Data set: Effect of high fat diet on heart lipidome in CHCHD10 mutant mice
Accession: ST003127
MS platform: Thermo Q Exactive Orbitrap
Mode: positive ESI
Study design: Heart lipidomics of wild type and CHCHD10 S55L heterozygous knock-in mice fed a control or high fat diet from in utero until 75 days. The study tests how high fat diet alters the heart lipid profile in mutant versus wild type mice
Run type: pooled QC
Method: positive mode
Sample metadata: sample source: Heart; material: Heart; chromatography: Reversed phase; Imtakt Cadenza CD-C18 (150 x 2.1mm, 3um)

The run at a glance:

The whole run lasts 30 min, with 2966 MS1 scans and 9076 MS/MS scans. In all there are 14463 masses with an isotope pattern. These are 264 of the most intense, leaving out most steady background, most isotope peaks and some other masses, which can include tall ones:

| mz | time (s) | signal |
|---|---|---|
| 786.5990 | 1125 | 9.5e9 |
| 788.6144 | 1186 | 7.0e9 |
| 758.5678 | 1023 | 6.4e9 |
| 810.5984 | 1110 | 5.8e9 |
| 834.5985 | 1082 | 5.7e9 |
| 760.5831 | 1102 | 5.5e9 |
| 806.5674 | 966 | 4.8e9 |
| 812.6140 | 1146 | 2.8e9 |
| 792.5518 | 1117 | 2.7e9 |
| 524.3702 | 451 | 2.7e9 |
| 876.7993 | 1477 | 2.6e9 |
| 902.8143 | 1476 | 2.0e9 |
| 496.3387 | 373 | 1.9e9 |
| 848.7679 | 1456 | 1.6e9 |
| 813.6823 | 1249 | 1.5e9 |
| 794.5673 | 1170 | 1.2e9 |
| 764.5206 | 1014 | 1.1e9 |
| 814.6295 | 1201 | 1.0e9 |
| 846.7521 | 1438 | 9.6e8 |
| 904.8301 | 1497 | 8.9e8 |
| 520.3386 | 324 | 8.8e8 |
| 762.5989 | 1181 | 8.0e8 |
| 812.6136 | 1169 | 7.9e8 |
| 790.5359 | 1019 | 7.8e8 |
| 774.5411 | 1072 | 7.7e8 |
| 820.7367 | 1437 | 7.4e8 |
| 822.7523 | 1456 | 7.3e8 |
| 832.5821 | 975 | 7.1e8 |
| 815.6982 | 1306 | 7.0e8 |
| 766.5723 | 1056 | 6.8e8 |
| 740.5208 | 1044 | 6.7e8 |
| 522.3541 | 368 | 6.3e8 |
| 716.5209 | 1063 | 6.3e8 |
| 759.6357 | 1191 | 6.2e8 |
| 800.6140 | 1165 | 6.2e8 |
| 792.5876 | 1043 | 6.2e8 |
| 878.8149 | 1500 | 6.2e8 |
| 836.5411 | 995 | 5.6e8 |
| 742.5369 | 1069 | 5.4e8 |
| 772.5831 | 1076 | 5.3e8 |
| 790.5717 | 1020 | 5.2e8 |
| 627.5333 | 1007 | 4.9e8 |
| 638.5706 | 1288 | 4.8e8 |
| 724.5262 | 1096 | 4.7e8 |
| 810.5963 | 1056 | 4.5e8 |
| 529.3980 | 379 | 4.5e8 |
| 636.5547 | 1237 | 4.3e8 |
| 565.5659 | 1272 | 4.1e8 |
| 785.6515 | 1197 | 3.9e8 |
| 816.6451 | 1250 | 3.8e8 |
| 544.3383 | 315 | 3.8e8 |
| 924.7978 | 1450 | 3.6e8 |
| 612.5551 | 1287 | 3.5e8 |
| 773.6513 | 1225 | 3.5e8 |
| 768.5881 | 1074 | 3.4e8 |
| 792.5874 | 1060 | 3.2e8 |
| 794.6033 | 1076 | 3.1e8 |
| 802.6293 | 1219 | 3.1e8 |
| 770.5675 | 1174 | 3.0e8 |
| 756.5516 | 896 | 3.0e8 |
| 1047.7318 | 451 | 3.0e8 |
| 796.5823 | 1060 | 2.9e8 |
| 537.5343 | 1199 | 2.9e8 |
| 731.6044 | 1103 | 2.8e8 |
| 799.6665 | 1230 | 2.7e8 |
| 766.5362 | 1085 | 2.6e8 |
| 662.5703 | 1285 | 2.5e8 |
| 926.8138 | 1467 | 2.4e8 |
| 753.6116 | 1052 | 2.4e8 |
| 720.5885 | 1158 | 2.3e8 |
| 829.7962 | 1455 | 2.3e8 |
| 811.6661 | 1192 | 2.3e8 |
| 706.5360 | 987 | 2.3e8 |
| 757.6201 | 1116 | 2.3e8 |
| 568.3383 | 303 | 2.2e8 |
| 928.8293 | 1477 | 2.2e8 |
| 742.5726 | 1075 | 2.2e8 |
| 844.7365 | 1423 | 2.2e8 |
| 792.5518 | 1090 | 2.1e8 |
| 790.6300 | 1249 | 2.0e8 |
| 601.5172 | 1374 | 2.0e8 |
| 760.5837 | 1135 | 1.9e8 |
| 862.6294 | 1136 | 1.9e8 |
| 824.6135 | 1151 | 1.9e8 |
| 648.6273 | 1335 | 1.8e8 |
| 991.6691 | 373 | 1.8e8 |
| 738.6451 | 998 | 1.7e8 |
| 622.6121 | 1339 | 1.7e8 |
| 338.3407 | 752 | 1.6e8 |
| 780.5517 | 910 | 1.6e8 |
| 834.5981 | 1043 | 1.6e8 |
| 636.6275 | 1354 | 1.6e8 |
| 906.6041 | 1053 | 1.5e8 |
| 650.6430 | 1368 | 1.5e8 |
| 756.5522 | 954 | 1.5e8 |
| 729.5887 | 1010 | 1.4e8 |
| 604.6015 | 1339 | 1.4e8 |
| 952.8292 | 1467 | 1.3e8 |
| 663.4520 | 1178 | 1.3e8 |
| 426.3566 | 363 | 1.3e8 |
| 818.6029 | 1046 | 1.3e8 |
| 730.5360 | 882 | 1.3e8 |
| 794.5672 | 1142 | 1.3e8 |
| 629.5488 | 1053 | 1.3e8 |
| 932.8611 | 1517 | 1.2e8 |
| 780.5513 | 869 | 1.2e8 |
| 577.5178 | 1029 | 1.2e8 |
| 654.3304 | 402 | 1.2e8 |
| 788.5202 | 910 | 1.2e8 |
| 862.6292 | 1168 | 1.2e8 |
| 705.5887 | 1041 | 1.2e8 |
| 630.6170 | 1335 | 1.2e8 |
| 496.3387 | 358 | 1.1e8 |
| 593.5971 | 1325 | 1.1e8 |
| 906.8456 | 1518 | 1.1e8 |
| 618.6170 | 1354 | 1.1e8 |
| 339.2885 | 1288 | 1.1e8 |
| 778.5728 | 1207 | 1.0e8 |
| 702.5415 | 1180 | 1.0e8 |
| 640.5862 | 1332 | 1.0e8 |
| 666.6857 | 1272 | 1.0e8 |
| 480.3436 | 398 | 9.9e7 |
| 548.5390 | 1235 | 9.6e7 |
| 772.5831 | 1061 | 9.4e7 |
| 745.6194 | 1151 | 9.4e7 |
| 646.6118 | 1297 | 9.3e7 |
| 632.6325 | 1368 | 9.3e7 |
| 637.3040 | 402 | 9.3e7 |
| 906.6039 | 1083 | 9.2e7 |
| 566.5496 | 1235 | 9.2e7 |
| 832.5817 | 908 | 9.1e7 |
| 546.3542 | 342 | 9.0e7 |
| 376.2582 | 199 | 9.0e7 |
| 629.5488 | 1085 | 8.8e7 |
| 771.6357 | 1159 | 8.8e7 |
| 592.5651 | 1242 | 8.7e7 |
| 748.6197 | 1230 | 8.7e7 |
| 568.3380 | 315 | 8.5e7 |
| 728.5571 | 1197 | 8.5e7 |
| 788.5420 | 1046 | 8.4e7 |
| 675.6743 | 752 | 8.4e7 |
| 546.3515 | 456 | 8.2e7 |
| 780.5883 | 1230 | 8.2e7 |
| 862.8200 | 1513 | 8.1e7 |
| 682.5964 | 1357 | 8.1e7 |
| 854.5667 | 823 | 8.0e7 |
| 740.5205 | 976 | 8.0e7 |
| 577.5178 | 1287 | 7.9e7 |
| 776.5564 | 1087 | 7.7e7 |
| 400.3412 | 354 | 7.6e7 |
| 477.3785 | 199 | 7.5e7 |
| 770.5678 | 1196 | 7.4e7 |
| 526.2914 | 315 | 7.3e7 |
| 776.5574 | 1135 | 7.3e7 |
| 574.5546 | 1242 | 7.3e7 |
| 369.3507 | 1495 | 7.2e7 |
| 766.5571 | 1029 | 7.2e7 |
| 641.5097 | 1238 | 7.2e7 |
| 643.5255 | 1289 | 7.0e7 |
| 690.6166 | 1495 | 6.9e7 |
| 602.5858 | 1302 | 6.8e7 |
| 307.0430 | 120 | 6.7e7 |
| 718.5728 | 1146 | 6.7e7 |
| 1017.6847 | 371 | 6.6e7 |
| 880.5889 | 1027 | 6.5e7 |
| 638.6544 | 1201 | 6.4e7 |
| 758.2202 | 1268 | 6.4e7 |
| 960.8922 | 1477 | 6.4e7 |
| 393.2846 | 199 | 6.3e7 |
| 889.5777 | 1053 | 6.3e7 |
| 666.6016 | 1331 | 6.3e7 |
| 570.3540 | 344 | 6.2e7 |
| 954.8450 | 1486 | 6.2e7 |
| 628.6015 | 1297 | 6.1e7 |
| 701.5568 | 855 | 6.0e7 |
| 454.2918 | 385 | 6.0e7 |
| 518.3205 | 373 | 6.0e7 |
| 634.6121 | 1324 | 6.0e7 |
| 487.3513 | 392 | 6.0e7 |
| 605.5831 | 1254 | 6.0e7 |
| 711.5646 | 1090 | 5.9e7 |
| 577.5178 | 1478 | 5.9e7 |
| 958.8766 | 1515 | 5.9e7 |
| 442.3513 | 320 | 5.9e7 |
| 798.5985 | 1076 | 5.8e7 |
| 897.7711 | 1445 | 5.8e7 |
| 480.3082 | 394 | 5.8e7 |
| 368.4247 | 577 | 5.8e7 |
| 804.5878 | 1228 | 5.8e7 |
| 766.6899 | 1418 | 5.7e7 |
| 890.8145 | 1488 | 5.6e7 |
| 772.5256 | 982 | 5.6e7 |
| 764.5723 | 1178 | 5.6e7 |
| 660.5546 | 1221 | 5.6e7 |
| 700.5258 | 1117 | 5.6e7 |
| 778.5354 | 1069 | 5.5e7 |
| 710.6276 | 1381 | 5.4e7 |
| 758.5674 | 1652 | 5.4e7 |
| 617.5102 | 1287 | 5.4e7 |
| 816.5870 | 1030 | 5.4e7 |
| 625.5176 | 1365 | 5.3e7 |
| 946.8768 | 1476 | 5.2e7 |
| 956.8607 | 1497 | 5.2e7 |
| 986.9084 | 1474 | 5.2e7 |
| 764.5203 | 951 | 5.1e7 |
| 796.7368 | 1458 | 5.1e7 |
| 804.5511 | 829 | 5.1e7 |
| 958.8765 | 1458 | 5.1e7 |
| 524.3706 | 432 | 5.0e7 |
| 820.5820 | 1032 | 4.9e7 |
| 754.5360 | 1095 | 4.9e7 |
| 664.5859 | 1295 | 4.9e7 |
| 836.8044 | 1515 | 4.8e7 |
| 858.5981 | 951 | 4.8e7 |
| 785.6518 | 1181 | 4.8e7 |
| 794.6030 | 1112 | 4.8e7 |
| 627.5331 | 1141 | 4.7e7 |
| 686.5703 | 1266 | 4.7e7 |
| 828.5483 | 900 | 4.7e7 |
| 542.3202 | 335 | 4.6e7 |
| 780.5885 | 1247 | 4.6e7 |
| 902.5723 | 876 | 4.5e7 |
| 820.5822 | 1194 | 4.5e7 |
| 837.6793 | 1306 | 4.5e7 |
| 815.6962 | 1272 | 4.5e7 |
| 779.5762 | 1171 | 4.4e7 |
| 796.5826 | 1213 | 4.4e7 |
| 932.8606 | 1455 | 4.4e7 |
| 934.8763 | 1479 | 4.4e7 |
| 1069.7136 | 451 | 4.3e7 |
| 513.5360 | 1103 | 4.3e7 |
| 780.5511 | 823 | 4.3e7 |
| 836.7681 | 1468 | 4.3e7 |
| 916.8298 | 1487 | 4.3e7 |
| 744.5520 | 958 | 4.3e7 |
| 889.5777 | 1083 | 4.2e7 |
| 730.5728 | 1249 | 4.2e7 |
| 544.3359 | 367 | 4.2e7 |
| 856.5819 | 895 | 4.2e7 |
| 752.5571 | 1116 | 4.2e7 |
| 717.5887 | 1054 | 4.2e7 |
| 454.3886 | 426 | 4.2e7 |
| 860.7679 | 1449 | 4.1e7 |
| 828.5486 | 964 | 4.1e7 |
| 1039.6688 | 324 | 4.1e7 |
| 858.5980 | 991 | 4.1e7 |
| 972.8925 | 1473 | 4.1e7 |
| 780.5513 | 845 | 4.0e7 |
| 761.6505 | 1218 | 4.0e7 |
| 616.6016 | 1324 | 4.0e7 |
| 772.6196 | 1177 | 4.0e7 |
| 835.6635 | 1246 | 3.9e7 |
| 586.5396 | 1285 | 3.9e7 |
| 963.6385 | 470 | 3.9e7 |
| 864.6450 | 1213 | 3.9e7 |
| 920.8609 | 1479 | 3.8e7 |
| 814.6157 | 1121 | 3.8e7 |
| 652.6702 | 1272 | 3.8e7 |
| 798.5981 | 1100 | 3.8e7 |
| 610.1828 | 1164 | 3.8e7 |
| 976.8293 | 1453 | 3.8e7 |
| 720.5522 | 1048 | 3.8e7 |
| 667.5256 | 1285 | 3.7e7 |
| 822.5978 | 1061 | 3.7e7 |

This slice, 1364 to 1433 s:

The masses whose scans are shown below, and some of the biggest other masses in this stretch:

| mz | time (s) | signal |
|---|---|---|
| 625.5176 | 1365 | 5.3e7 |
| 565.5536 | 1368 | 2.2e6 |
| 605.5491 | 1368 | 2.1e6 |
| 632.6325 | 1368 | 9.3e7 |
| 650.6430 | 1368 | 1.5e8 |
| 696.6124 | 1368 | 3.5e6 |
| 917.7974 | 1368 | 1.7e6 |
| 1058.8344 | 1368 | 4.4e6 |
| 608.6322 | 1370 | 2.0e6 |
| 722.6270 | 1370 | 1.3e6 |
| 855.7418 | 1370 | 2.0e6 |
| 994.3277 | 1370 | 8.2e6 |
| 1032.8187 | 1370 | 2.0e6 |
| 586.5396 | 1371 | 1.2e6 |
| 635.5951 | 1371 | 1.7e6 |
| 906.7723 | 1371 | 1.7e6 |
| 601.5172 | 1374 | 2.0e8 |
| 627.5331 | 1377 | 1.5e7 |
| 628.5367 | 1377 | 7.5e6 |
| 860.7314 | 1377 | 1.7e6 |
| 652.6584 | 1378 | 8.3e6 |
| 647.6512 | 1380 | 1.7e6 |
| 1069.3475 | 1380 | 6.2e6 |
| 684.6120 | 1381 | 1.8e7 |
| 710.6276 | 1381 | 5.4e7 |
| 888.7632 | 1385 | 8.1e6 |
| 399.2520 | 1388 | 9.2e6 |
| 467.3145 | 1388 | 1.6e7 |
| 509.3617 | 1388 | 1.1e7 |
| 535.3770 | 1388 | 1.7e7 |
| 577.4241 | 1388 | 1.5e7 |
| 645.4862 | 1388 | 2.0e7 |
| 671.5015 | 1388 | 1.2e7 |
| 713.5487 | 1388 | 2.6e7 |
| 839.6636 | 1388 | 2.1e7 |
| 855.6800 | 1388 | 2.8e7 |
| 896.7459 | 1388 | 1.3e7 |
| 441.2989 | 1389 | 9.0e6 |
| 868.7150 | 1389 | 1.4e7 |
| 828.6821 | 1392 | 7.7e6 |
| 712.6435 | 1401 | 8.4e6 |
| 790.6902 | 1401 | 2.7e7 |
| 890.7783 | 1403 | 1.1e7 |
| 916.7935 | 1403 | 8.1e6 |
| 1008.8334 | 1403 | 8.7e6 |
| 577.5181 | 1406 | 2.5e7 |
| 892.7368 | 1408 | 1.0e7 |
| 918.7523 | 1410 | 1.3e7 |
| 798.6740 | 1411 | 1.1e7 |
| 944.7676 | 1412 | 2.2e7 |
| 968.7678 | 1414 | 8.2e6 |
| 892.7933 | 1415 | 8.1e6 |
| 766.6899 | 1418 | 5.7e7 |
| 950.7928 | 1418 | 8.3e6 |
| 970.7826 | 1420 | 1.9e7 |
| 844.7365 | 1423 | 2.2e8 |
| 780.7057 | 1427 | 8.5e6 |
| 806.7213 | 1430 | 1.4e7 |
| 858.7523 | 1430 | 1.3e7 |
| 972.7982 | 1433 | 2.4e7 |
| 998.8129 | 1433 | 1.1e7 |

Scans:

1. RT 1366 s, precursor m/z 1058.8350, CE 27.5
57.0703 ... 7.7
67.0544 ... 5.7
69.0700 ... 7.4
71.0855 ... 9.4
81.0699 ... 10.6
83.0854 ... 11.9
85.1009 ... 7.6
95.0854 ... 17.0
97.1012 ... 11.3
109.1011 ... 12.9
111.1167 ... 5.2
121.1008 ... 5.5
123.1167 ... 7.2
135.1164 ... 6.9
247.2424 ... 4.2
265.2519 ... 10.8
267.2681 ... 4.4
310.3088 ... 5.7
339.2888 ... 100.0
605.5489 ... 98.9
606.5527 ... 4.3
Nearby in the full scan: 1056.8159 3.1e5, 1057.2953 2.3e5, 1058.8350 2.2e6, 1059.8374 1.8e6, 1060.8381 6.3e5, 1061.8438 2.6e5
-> Small ions: 135.1164 C10H15+, 123.1167 C9H15+, 121.1008 C9H13+, 111.1167 C8H15+, 109.1011 C8H13+, 97.1012 C7H13+, 95.0854 C7H11+, 85.1009 C6H13+, 83.0854 C6H11+, 81.0699 C6H9+, 71.0855 C5H11+, 69.0700 C5H9+, 67.0544 C5H7+, 57.0703 C4H9+.

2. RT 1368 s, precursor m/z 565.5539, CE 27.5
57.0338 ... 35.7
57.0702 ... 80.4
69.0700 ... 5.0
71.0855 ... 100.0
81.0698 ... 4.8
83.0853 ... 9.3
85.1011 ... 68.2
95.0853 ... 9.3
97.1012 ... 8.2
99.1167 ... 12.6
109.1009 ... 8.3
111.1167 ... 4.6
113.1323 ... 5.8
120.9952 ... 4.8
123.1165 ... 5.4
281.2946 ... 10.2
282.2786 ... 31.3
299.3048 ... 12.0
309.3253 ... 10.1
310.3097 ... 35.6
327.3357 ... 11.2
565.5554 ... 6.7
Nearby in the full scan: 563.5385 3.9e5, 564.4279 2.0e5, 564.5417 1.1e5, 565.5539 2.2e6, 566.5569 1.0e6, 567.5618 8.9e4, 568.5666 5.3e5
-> Tentative composition C37H73O3+.
Peak assignments:
565.5554 = C37H73O3+ (precursor)
123.1165 = C9H15+
113.1323 = C8H17+
111.1167 = C8H15+
109.1009 = C8H13+
99.1167 = C7H15+
97.1012 = C7H13+
95.0853 = C7H11+
85.1011 = C6H13+
83.0853 = C6H11+
81.0698 = C6H9+
71.0855 = C5H11+
69.0700 = C5H9+
57.0702 = C4H9+
57.0338 = C3H5O+

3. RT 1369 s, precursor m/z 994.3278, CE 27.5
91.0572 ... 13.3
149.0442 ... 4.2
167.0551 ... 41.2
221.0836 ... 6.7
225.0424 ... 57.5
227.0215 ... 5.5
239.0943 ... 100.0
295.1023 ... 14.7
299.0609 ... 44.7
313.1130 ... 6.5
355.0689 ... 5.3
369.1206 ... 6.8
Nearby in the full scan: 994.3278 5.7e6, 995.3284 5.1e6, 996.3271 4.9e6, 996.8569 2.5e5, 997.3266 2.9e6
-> Likely siloxane background ion.

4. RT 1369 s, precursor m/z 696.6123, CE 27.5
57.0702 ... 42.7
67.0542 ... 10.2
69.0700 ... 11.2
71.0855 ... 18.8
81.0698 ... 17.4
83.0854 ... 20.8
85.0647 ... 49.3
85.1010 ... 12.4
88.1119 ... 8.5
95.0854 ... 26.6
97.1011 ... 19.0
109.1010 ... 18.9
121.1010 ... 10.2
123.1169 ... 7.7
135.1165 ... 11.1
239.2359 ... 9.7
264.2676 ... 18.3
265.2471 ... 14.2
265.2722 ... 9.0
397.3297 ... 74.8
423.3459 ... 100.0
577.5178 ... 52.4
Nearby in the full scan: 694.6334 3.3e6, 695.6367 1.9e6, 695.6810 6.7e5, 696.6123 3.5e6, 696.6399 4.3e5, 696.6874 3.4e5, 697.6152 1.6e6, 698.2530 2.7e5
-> Lipid: TG 39:1 (C42H78O6, [M+NH4]+).
Peak assignments:
577.5178 = C37H69O4+
423.3459 = C26H47O4+
397.3297 = C24H45O4+
264.2676 = C18H34N+
239.2359 = C16H31O+
135.1165 = C10H15+
123.1169 = C9H15+
121.1010 = C9H13+
109.1010 = C8H13+
97.1011 = C7H13+
95.0854 = C7H11+
88.1119 = C5H14N+
85.1010 = C6H13+
85.0647 = C5H9O+
83.0854 = C6H11+
81.0698 = C6H9+
71.0855 = C5H11+
69.0700 = C5H9+
67.0542 = C5H7+
57.0702 = C4H9+

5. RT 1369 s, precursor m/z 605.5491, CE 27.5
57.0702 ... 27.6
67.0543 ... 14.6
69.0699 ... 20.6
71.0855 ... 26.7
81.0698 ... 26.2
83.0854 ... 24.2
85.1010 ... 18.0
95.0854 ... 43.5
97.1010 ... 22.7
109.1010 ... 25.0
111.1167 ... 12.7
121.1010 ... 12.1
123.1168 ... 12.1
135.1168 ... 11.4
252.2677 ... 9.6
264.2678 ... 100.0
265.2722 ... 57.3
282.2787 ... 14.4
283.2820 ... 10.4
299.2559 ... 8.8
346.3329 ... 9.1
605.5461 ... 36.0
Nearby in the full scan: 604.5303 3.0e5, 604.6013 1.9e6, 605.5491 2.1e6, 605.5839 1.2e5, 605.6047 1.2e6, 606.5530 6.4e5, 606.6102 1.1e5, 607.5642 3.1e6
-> Tentative composition C37H74NaO4+. Another ion of the same compound would help confirm this.
Peak assignments:
605.5461 = C37H74NaO4+ (precursor)
135.1168 = C10H15+
123.1168 = C9H15+
121.1010 = C9H13+
111.1167 = C8H15+
109.1010 = C8H13+
97.1010 = C7H13+
95.0854 = C7H11+
85.1010 = C6H13+
83.0854 = C6H11+
81.0698 = C6H9+
71.0855 = C5H11+
69.0699 = C5H9+
67.0543 = C5H7+
57.0702 = C4H9+

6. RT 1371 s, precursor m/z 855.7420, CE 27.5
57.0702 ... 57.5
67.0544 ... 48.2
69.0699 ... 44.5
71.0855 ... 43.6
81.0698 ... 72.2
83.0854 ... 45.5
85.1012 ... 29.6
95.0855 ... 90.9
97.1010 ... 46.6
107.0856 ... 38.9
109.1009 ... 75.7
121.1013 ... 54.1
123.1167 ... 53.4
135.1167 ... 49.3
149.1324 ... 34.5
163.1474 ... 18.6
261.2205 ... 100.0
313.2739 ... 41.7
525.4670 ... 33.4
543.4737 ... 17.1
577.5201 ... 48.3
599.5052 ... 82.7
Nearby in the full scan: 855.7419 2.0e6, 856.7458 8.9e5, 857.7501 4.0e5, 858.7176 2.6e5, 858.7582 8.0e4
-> Small ions: 163.1474 C12H19+, 149.1324 C11H17+, 135.1167 C10H15+, 123.1167 C9H15+, 121.1013 C9H13+, 109.1009 C8H13+, 107.0856 C8H11+, 97.1010 C7H13+, 95.0855 C7H11+, 85.1012 C6H13+, 83.0854 C6H11+, 81.0698 C6H9+, 71.0855 C5H11+, 69.0699 C5H9+, 67.0544 C5H7+, 57.0702 C4H9+.

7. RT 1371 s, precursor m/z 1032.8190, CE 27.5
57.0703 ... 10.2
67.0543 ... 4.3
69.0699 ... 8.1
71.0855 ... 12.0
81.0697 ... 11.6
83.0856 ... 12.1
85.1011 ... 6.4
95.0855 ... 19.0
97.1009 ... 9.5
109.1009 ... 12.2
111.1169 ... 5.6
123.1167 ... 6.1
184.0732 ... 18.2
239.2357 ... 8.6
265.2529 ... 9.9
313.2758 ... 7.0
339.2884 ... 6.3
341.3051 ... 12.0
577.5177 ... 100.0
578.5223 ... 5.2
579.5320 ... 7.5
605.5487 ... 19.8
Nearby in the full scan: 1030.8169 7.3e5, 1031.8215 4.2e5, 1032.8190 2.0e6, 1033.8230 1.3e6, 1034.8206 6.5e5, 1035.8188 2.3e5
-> Small ions: 123.1167 C9H15+, 111.1169 C8H15+, 109.1009 C8H13+, 97.1009 C7H13+, 95.0855 C7H11+, 85.1011 C6H13+, 83.0856 C6H11+, 81.0697 C6H9+, 71.0855 C5H11+, 69.0699 C5H9+, 57.0703 C4H9+.

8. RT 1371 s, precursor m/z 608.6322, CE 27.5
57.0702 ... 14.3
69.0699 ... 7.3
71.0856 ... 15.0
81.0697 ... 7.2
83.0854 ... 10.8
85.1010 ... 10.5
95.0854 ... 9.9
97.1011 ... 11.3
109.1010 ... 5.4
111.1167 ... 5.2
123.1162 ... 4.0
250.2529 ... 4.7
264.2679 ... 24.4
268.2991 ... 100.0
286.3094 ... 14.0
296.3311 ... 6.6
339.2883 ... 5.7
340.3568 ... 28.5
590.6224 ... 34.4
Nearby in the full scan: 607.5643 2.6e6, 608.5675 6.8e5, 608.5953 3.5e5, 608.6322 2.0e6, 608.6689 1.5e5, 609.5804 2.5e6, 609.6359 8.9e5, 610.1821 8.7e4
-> Likely formula C40H81NO2 ([M+H]+, ion C40H82NO2+).
Peak assignments:
590.6224 = C40H80NO+ (H2O lost)
340.3568 = C22H46NO+
296.3311 = C20H42N+
286.3094 = C18H40NO+
268.2991 = C18H38N+
264.2679 = C18H34N+
250.2529 = C17H32N+
123.1162 = C9H15+
111.1167 = C8H15+
109.1010 = C8H13+
97.1011 = C7H13+
95.0854 = C7H11+
85.1010 = C6H13+
83.0854 = C6H11+
81.0697 = C6H9+
71.0856 = C5H11+
69.0699 = C5H9+
57.0702 = C4H9+

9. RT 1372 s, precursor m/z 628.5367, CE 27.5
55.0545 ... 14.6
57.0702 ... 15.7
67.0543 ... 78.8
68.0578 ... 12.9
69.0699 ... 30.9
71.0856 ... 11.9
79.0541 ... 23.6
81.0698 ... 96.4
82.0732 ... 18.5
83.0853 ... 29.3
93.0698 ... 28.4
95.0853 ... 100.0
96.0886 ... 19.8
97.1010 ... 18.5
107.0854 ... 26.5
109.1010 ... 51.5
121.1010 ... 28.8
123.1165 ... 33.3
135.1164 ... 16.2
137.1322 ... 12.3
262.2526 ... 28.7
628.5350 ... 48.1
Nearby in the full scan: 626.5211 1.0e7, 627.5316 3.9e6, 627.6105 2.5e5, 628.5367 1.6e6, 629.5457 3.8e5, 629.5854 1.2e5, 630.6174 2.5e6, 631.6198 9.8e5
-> Tentative composition C41H71O4+.

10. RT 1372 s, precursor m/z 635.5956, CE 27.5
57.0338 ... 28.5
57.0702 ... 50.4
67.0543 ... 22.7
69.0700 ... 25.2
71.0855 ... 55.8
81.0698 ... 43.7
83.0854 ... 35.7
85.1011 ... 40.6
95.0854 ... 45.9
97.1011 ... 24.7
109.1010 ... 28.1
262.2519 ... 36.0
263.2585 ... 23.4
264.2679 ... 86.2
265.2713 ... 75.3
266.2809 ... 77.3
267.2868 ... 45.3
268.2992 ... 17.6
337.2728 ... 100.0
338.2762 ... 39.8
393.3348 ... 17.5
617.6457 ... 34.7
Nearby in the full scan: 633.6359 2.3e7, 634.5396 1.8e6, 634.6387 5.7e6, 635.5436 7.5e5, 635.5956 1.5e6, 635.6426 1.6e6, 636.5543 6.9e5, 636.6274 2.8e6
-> Tentative composition C41H79O4+. The spectrum may be mixed.
Peak assignments:
393.3348 = C25H45O3+
337.2728 = C21H37O3+
109.1010 = C8H13+
97.1011 = C7H13+
95.0854 = C7H11+
85.1011 = C6H13+
83.0854 = C6H11+
81.0698 = C6H9+
71.0855 = C5H11+
69.0700 = C5H9+
67.0543 = C5H7+
57.0702 = C4H9+
57.0338 = C3H5O+

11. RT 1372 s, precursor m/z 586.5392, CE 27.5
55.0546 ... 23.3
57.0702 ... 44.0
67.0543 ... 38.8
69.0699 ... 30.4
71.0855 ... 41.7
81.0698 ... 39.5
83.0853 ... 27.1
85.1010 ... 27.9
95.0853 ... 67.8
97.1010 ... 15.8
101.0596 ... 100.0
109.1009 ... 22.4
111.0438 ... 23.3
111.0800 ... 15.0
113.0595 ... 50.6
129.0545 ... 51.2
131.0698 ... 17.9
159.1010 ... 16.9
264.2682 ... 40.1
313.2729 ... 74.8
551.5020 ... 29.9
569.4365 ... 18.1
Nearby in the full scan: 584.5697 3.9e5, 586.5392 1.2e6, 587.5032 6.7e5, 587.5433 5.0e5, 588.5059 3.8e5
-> Tentative composition C35H72NO5+.
Peak assignments:
551.5020 = C35H67O4+ (H2O + NH3 lost)
313.2729 = C19H37O3+
264.2682 = C18H34N+
159.1010 = C8H15O3+
131.0698 = C6H11O3+
129.0545 = C6H9O3+
113.0595 = C6H9O2+
111.0800 = C7H11O+
111.0438 = C6H7O2+
109.1009 = C8H13+
101.0596 = C5H9O2+
97.1010 = C7H13+
95.0853 = C7H11+
85.1010 = C6H13+
83.0853 = C6H11+
81.0698 = C6H9+
71.0855 = C5H11+
69.0699 = C5H9+
67.0543 = C5H7+
57.0702 = C4H9+
55.0546 = C4H7+

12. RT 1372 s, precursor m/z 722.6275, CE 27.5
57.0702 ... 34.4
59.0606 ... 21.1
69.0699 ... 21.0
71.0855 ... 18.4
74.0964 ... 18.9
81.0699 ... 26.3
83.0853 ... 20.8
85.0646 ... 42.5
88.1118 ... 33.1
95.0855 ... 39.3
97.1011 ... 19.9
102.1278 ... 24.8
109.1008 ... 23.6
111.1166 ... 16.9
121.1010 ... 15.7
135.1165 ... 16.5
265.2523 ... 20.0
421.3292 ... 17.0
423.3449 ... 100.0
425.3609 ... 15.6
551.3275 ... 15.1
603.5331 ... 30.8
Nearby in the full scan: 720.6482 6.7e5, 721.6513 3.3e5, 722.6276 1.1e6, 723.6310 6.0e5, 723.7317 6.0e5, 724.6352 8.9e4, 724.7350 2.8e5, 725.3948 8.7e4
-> Tentative composition C44H84NO6+. The call may need more than this one scan.
Peak assignments:
603.5331 = C39H71O4+
425.3609 = C26H49O4+
423.3449 = C26H47O4+
421.3292 = C26H45O4+
265.2523 = C18H33O+
135.1165 = C10H15+
121.1010 = C9H13+
111.1166 = C8H15+
109.1008 = C8H13+
97.1011 = C7H13+
95.0855 = C7H11+
85.0646 = C5H9O+
83.0853 = C6H11+
81.0699 = C6H9+
71.0855 = C5H11+
69.0699 = C5H9+
57.0702 = C4H9+

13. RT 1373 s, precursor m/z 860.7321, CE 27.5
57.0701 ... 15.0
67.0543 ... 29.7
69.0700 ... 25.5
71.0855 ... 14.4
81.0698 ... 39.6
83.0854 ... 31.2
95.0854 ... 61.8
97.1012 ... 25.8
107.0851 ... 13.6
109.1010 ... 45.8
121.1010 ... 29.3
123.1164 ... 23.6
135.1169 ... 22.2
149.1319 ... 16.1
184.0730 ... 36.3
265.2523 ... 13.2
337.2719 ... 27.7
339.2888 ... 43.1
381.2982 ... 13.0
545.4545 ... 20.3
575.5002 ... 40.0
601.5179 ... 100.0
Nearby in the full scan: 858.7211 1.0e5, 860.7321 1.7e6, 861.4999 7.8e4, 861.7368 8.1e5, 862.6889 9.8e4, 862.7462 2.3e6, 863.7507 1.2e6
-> Small ions: 149.1319 C11H17+, 135.1169 C10H15+, 123.1164 C9H15+, 121.1010 C9H13+, 109.1010 C8H13+, 107.0851 C8H11+, 97.1012 C7H13+, 95.0854 C7H11+, 83.0854 C6H11+, 81.0698 C6H9+, 71.0855 C5H11+, 69.0700 C5H9+, 67.0543 C5H7+, 57.0701 C4H9+.

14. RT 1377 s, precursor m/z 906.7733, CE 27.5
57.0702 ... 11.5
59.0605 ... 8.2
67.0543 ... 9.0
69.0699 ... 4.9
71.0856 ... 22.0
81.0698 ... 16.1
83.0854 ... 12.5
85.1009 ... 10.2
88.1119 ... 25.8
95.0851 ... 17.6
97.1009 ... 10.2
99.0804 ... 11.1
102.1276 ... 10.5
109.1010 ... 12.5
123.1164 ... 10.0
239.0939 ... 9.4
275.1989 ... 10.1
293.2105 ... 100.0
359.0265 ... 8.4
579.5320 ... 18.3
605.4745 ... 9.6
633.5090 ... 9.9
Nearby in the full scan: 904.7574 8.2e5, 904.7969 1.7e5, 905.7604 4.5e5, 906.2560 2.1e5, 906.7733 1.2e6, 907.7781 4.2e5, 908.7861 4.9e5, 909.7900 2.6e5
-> Tentative composition C55H104NO8+.
Peak assignments:
633.5090 = C39H69O6+
605.4745 = C37H65O6+
579.5320 = C37H71O4+
293.2105 = C18H29O3+
123.1164 = C9H15+
109.1010 = C8H13+
99.0804 = C6H11O+
97.1009 = C7H13+
95.0851 = C7H11+
85.1009 = C6H13+
83.0854 = C6H11+
81.0698 = C6H9+
71.0856 = C5H11+
69.0699 = C5H9+
67.0543 = C5H7+
57.0702 = C4H9+

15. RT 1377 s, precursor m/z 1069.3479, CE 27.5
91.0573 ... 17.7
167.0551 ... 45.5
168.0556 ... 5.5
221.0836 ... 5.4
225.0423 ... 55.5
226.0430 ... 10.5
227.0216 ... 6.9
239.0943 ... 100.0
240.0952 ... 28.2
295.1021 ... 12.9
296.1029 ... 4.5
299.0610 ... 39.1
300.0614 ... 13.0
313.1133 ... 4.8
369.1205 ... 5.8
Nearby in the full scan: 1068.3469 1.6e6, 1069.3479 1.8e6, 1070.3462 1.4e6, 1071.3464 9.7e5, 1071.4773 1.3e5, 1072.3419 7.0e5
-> Likely siloxane background ion.

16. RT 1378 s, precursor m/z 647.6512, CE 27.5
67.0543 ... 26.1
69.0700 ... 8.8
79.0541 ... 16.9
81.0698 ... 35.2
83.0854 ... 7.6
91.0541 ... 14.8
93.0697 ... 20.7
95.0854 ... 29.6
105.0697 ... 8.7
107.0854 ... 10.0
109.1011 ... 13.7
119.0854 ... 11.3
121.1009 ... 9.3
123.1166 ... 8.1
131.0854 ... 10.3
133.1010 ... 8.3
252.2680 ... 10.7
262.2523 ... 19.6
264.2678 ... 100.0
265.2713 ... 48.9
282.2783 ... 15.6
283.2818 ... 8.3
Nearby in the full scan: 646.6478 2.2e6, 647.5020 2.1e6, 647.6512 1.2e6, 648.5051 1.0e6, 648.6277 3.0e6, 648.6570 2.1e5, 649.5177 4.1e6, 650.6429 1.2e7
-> A weak lead: Cer 43:1;O2, C43H85NO3, [M+H-H2O]+. What was isolated is the M+1 isotope of that ion. The spectrum may be mixed.

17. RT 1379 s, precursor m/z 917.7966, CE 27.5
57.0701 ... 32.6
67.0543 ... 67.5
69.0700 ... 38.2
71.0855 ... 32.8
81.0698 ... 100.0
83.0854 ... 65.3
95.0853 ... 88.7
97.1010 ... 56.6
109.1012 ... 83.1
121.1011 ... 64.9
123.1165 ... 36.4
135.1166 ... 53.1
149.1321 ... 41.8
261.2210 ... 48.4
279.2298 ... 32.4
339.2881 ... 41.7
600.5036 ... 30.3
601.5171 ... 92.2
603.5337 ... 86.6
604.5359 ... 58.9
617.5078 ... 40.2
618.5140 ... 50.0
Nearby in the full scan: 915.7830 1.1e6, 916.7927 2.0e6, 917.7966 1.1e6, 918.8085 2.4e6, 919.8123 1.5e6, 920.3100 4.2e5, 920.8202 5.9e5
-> Tentative composition C57H106NO7+.

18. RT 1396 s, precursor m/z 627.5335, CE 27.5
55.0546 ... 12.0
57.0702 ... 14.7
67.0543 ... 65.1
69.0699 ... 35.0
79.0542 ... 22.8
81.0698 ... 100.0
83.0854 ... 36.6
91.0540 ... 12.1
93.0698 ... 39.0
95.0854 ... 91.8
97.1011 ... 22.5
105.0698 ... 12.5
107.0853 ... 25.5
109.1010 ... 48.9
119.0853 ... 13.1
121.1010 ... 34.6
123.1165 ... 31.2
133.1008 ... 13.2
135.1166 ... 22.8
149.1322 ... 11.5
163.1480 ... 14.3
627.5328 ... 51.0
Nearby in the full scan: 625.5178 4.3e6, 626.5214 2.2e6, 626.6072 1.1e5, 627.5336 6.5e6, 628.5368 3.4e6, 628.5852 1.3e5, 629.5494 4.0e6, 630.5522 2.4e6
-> Likely formula C41H72O5 ([M+H-H2O]+, ion C41H71O4+). Class: Glycerolipids.
Peak assignments:
627.5328 = C41H71O4+ (precursor)
163.1480 = C12H19+
149.1322 = C11H17+
135.1166 = C10H15+
133.1008 = C10H13+
123.1165 = C9H15+
121.1010 = C9H13+
119.0853 = C9H11+
109.1010 = C8H13+
107.0853 = C8H11+
105.0698 = C8H9+
97.1011 = C7H13+
95.0854 = C7H11+
93.0698 = C7H9+
91.0540 = C7H7+
83.0854 = C6H11+
81.0698 = C6H9+
79.0542 = C6H7+
69.0699 = C5H9+
67.0543 = C5H7+
57.0702 = C4H9+
55.0546 = C4H7+

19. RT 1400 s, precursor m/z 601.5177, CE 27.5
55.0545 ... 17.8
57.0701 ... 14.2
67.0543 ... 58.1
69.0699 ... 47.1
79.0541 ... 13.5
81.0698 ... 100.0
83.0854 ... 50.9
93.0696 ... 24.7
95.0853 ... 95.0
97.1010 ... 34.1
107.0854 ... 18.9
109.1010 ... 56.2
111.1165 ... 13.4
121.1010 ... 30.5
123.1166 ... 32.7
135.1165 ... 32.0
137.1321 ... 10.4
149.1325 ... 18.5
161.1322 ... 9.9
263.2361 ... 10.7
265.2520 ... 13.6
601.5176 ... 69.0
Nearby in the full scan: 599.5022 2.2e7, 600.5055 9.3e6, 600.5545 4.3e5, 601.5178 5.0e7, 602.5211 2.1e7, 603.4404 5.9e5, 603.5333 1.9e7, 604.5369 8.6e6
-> Composition C39H69O4+; not identified further. Class: Glycerolipids.
Peak assignments:
601.5176 = C39H69O4+ (precursor)
265.2520 = C18H33O+
263.2361 = C18H31O+
161.1322 = C12H17+
149.1325 = C11H17+
137.1321 = C10H17+
135.1165 = C10H15+
123.1166 = C9H15+
121.1010 = C9H13+
111.1165 = C8H15+
109.1010 = C8H13+
107.0854 = C8H11+
97.1010 = C7H13+
95.0853 = C7H11+
93.0696 = C7H9+
83.0854 = C6H11+
81.0698 = C6H9+
79.0541 = C6H7+
69.0699 = C5H9+
67.0543 = C5H7+
57.0701 = C4H9+
55.0545 = C4H7+

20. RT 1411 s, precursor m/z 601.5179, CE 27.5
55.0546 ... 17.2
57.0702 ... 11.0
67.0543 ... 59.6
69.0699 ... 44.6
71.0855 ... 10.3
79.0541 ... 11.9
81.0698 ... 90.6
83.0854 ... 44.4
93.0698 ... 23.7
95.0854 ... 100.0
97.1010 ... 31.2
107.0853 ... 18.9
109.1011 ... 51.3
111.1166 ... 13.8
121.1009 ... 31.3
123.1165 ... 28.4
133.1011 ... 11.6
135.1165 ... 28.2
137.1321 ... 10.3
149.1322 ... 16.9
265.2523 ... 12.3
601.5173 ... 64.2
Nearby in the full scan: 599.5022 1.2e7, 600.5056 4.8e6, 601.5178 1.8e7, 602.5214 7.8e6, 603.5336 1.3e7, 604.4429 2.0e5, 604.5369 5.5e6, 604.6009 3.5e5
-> Composition C39H69O4+; not identified further. Class: Glycerolipids.
Peak assignments:
601.5173 = C39H69O4+ (precursor)
265.2523 = C18H33O+
149.1322 = C11H17+
137.1321 = C10H17+
135.1165 = C10H15+
133.1011 = C10H13+
123.1165 = C9H15+
121.1009 = C9H13+
111.1166 = C8H15+
109.1011 = C8H13+
107.0853 = C8H11+
97.1010 = C7H13+
95.0854 = C7H11+
93.0698 = C7H9+
83.0854 = C6H11+
81.0698 = C6H9+
79.0541 = C6H7+
71.0855 = C5H11+
69.0699 = C5H9+
67.0543 = C5H7+
57.0702 = C4H9+
55.0546 = C4H7+

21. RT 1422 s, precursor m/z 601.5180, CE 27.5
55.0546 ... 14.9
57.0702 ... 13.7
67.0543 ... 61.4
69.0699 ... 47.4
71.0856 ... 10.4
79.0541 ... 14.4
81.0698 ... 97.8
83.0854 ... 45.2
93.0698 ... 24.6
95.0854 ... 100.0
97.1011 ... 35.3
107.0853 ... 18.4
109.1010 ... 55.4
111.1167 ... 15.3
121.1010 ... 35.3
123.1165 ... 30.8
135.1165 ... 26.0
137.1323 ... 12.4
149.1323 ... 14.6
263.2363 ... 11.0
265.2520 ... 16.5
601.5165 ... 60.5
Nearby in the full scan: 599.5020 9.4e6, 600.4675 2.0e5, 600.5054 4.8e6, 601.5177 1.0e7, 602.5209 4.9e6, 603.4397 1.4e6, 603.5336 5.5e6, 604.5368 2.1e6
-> Composition C39H69O4+; not identified further. Class: Glycerolipids.
Peak assignments:
601.5165 = C39H69O4+ (precursor)
265.2520 = C18H33O+
263.2363 = C18H31O+
149.1323 = C11H17+
137.1323 = C10H17+
135.1165 = C10H15+
123.1165 = C9H15+
121.1010 = C9H13+
111.1167 = C8H15+
109.1010 = C8H13+
107.0853 = C8H11+
97.1011 = C7H13+
95.0854 = C7H11+
93.0698 = C7H9+
83.0854 = C6H11+
81.0698 = C6H9+
79.0541 = C6H7+
71.0856 = C5H11+
69.0699 = C5H9+
67.0543 = C5H7+
57.0702 = C4H9+
55.0546 = C4H7+

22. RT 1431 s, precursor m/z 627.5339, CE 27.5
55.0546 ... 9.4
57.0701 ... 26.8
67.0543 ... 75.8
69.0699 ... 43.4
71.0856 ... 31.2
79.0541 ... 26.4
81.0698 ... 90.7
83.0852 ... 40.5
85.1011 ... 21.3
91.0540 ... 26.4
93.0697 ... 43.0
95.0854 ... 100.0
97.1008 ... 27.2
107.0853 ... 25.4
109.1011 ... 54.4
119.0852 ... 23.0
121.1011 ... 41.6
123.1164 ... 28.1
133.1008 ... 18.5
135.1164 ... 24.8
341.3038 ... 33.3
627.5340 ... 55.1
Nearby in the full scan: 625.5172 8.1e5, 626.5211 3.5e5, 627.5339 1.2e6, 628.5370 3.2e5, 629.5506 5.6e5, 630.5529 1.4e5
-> Likely formula C41H72O5 ([M+H-H2O]+, ion C41H71O4+). Class: Glycerolipids.
Peak assignments:
627.5340 = C41H71O4+ (precursor)
341.3038 = C21H41O3+
135.1164 = C10H15+
133.1008 = C10H13+
123.1164 = C9H15+
121.1011 = C9H13+
119.0852 = C9H11+
109.1011 = C8H13+
107.0853 = C8H11+
97.1008 = C7H13+
95.0854 = C7H11+
93.0697 = C7H9+
91.0540 = C7H7+
85.1011 = C6H13+
83.0852 = C6H11+
81.0698 = C6H9+
79.0541 = C6H7+
71.0856 = C5H11+
69.0699 = C5H9+
67.0543 = C5H7+
57.0701 = C4H9+
55.0546 = C4H7+

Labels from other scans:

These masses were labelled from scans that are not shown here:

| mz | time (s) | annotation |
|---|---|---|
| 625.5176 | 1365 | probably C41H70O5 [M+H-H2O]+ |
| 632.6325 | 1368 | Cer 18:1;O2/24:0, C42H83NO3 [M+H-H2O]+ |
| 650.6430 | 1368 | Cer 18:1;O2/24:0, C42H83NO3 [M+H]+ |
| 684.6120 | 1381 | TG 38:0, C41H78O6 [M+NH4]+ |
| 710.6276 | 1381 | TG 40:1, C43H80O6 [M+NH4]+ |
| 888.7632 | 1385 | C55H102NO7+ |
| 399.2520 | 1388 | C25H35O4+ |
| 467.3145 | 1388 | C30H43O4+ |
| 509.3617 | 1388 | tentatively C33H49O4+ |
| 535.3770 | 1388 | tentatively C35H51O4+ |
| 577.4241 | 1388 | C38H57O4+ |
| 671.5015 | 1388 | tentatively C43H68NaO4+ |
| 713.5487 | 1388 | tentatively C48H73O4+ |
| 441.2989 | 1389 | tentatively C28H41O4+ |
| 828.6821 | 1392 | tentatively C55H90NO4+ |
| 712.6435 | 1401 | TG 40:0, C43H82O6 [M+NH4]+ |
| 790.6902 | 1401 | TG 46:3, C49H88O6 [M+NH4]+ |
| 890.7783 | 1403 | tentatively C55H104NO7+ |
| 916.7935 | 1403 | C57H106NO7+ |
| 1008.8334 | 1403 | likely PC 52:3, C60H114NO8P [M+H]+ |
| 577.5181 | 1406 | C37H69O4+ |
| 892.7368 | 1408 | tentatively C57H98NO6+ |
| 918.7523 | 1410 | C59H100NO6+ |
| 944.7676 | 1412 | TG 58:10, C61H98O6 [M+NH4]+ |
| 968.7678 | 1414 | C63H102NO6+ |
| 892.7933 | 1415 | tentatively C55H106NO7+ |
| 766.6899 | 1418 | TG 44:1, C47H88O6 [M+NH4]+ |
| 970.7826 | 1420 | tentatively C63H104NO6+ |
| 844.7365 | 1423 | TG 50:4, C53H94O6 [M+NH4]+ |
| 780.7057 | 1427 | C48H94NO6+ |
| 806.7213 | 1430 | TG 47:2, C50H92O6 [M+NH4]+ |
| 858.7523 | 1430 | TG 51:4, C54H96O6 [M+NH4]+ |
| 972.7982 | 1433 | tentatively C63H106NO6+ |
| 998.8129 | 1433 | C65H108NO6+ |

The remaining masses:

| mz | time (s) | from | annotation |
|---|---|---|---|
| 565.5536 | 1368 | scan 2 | tentatively C37H73O3+ |
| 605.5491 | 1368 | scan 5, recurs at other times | tentatively C37H74NaO4+ (perhaps background, or a peak's tail) |
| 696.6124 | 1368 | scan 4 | TG 39:1, C42H78O6 [M+NH4]+ |
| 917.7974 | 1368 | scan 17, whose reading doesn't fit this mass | unknown |
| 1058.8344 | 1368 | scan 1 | unknown |
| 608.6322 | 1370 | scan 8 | probably C40H81NO2 [M+H]+ |
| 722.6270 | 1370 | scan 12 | tentatively C44H84NO6+ |
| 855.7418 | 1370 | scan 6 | unknown |
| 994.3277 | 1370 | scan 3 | probably a siloxane background ion |
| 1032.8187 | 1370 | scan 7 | unknown |
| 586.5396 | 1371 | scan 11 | tentatively C35H72NO5+ |
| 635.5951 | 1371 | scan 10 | tentatively C41H79O4+ (the spectrum may be mixed) |
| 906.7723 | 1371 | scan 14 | tentatively C55H104NO8+ |
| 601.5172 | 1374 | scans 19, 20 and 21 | C39H69O4+ |
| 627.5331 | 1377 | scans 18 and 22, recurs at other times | probably C41H72O5 [M+H-H2O]+ (perhaps background, or a peak's tail) |
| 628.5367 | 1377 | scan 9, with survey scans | probably an isotope peak of 627.5331 |
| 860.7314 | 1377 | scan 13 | unknown |
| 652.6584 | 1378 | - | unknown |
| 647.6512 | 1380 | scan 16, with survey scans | probably an isotope peak of 646.6479 |
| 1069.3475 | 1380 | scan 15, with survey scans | probably an isotope peak of 1068.3466 |
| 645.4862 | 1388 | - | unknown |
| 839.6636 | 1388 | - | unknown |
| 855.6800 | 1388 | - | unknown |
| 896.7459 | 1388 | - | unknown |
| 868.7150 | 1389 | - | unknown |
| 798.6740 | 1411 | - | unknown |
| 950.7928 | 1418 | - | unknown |